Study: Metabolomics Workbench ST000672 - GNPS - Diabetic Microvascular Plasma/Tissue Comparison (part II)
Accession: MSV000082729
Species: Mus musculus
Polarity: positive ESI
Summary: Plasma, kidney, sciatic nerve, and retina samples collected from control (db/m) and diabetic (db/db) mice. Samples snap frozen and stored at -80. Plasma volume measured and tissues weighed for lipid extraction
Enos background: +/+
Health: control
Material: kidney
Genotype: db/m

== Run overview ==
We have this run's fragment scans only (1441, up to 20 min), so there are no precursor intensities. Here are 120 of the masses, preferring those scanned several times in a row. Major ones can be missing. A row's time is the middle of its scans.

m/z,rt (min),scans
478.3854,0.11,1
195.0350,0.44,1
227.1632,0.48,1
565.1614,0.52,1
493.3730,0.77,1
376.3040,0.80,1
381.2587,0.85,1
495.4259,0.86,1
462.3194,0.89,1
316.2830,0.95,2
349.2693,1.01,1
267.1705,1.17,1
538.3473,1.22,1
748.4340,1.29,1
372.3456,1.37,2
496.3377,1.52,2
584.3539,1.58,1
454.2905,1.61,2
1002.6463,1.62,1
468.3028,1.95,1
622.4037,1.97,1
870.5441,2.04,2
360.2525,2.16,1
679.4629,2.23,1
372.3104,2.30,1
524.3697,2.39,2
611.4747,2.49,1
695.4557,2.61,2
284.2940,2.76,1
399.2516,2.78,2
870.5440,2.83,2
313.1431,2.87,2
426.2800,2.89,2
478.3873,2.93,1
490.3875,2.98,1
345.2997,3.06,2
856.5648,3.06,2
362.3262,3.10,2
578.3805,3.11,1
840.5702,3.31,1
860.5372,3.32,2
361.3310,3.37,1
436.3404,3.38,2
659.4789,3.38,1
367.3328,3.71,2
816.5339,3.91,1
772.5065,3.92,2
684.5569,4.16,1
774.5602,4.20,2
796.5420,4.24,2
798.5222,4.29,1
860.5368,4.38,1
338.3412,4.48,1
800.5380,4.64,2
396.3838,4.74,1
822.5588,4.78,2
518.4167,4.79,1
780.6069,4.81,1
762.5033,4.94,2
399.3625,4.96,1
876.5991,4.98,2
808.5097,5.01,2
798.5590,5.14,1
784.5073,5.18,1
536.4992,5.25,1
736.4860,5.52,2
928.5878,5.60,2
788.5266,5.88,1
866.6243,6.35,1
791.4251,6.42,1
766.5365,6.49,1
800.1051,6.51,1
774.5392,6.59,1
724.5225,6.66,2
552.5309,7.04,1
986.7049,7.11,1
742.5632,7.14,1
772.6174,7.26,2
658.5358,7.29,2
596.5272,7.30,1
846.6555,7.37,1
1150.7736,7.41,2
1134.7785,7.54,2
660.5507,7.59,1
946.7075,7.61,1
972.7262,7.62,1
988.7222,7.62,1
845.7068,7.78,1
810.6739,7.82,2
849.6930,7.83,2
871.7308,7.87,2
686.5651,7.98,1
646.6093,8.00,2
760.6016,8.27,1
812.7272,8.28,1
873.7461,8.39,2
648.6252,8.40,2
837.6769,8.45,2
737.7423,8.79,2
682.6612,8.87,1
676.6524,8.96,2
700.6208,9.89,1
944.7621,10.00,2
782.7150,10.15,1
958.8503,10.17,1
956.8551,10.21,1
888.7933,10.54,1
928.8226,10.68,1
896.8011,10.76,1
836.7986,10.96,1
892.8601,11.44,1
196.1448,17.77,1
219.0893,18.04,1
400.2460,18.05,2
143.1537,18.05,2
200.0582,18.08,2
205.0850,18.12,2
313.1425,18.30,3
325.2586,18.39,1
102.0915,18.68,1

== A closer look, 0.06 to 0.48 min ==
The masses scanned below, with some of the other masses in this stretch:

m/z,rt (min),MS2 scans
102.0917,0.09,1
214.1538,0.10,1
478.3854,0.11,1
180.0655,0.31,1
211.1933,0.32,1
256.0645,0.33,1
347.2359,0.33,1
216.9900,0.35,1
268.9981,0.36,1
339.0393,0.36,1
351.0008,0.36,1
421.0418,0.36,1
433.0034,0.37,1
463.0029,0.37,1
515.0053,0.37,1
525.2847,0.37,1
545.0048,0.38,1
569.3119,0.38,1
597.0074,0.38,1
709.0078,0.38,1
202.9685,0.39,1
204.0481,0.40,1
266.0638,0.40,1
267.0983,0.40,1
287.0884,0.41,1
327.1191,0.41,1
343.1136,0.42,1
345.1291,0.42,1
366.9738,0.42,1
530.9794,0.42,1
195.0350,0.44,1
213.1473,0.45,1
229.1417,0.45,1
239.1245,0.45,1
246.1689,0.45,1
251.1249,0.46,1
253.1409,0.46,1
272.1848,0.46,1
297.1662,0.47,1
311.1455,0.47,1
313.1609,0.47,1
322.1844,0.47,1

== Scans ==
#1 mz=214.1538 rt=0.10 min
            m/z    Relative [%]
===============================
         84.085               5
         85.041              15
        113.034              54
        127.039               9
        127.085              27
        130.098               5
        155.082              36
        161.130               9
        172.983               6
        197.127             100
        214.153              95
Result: Likely formula C10H19N3O2 ([M+H]+, ion C10H20N3O2+). Estimated probability 0.81.
Annotated peaks:
85.041 = C3H5N2O+ (loss of C7H15NO)
113.034 = C4H5N2O2+ (loss of C6H15N)
127.085 = C6H11N2O+ (loss of C4H9NO)
130.098 = C5H12N3O+ (loss of C5H8O)
155.082 = C7H11N2O2+ (loss of C3H9N)
197.127 = C10H17N2O2+ (loss of NH3)
214.153 = precursor

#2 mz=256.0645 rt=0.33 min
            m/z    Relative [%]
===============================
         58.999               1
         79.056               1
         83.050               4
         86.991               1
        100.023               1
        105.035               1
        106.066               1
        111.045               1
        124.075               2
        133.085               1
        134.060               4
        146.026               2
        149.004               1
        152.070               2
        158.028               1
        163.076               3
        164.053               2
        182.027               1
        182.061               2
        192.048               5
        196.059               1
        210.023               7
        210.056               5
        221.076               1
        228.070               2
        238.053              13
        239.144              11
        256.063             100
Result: Losses from the precursor: CO to 228.070, C2H6O to 210.023. Fragments with one fitting formula: 106.066 C7H8N+, 83.050 C5H7O+, 79.056 C6H7+.

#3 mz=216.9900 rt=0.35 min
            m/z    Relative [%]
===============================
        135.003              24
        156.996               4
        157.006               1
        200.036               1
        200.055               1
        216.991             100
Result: Candidate ion formulas, none certain: C6H5N2O5S+ 0.72. The first would be C6H4N2O5S as [M+H]+.

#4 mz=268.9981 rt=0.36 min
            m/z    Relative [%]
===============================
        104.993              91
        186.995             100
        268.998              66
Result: Likely salt cluster ion: C6H9O6Na4+. Estimated probability 0.97.

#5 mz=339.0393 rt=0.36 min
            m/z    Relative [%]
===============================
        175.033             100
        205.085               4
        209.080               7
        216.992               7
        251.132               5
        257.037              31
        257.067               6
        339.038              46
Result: Candidate ion formulas, none certain: C10H16N2O7PS+ 0.09.

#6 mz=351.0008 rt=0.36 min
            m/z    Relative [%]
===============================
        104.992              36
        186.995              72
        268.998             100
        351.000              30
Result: Likely salt cluster ion: C8H12O8Na5+. Estimated probability 0.88.

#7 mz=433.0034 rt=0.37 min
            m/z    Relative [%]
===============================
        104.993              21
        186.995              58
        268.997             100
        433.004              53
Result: Likely salt cluster ion: C10H15O10Na6+. Estimated probability 0.83.

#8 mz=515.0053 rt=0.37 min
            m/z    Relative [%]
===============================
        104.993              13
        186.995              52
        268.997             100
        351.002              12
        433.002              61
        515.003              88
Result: Likely salt cluster ion: C12H18O12Na7+. Estimated probability 0.92.

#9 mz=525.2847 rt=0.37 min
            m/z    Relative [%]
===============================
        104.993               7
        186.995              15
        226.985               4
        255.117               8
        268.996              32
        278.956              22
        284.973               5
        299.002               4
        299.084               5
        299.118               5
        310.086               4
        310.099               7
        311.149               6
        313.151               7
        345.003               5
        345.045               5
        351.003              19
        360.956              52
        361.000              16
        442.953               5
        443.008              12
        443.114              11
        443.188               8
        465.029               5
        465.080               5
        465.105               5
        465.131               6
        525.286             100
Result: Composition C22H46NaO12+; not identified further. This ion alone may not settle the call.

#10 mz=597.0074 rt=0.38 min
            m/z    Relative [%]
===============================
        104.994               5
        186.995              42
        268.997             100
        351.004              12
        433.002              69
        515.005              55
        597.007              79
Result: Likely salt cluster ion: C14H21O14Na8+. Estimated probability 0.87.

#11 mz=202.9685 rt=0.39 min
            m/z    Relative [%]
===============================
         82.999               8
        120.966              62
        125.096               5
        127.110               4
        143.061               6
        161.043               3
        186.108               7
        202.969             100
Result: Likely salt cluster ion: C4H6O4Na2K+. A better scan would help confirm this. Estimated probability 0.95.

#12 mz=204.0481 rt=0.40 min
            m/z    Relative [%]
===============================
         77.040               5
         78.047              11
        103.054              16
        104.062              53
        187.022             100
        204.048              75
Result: [M+H]+, C8H10FNO2S, NCCc1ccc(S(=O)(=O)F)cc1, 4-(2-Aminoethyl)benzenesulfonyl fluoride [level 2].
Annotated peaks:
187.022 = C8H8FO2S+ (loss of NH3)
204.048 = precursor

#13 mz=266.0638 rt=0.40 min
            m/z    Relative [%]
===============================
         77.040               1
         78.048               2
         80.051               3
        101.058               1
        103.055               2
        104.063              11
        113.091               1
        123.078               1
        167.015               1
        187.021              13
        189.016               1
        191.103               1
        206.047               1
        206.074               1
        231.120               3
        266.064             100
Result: Candidate ion formulas, none certain: C13H13FNO2S+ 0.10.

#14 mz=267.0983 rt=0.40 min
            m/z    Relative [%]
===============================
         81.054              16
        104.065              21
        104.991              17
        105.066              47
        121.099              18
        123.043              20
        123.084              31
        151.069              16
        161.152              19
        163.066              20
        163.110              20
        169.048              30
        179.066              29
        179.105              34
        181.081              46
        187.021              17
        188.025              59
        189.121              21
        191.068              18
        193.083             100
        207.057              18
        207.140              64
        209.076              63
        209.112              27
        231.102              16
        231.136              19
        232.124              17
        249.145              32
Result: No annotation.

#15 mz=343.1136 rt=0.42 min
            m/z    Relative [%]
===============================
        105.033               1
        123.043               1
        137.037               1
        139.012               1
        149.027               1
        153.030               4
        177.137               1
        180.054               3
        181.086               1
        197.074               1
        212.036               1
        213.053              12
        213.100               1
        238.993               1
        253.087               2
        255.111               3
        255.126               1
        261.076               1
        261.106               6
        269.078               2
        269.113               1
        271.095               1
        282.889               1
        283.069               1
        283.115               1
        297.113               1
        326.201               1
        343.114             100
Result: Best ion formula, uncertain: C17H20NaO6+. A better scan would help confirm this. Estimated probability 0.68.
Annotated peaks:
105.033 = C7H5O+
153.030 = C9H6NaO+ (loss of C8H14O5)
181.086 = C10H13O3+ (loss of C7H7NaO3)
253.087 = C16H13O3+
261.076 = C14H13O5+ (loss of C3H7NaO)
269.113 = C15H18NaO3+ (loss of C2H2O3)
343.114 = precursor

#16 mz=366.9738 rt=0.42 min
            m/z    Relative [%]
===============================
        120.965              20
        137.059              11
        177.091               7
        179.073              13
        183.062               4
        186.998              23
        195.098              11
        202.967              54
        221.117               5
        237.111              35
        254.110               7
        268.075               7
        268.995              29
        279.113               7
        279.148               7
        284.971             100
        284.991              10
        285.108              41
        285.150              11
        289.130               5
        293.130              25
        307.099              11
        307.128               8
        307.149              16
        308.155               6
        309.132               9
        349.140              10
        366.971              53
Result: Likely inorganic or metal-containing ion. A better scan would help confirm this. Estimated probability 0.73.

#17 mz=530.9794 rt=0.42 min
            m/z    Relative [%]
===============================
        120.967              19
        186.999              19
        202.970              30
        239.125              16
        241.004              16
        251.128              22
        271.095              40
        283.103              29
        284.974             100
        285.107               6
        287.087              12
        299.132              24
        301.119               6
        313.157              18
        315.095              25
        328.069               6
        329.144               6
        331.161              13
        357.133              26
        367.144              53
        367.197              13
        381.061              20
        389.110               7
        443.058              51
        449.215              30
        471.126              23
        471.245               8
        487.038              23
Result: Likely inorganic or metal-containing ion. A better scan would help confirm this. Estimated probability 0.64.

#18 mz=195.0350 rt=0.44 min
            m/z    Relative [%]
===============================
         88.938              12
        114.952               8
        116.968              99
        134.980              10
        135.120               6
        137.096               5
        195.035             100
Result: Likely inorganic or metal-containing ion. Estimated probability 0.80.

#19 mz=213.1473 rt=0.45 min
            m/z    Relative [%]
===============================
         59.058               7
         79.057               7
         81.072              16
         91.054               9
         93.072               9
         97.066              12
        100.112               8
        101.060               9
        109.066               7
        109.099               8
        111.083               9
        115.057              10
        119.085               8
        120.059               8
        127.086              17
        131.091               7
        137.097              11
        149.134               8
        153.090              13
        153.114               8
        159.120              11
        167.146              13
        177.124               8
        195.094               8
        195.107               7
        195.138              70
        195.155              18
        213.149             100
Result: Best ion formula, uncertain: C12H21O3+.

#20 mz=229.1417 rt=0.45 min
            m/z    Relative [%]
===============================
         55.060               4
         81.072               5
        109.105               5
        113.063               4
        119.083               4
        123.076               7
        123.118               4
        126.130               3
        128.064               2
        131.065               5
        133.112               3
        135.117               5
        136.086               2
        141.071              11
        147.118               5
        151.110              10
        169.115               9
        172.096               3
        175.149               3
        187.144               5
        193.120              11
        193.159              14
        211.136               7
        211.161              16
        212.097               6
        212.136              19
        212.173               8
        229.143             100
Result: Best ion formula, uncertain: C12H21O4+. A better scan would help confirm this.

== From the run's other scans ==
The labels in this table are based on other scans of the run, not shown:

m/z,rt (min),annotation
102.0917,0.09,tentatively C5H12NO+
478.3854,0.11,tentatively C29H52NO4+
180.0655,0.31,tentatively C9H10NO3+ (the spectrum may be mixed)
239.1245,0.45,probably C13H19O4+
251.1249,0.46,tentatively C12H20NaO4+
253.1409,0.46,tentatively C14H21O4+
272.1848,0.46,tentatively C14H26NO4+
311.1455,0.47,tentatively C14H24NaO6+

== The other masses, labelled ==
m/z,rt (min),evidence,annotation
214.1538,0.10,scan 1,probably C10H19N3O2 [M+H]+
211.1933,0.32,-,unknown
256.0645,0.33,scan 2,unknown
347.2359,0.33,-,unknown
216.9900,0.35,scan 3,unknown
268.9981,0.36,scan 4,probably a salt cluster ion
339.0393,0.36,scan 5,unknown
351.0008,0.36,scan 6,probably a salt cluster ion
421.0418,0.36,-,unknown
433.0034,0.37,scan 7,probably a salt cluster ion
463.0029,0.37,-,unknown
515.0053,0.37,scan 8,probably a salt cluster ion
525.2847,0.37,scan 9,probably C22H46NaO12+
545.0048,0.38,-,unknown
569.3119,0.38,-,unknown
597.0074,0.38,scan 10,probably a salt cluster ion
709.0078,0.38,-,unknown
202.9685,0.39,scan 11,probably a salt cluster ion
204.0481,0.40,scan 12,"putatively 4-(2-Aminoethyl)benzenesulfonyl fluoride, C8H10FNO2S [M+H]+, usually a lab contaminant"
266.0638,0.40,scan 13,unknown
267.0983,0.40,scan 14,unknown
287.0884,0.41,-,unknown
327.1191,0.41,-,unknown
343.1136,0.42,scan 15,tentatively C17H20NaO6+
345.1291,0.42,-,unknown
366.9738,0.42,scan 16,probably an inorganic or metal-containing ion
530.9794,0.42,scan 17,probably an inorganic or metal-containing ion
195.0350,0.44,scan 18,probably an inorganic or metal-containing ion
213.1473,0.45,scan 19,tentatively C12H21O3+
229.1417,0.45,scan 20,tentatively C12H21O4+
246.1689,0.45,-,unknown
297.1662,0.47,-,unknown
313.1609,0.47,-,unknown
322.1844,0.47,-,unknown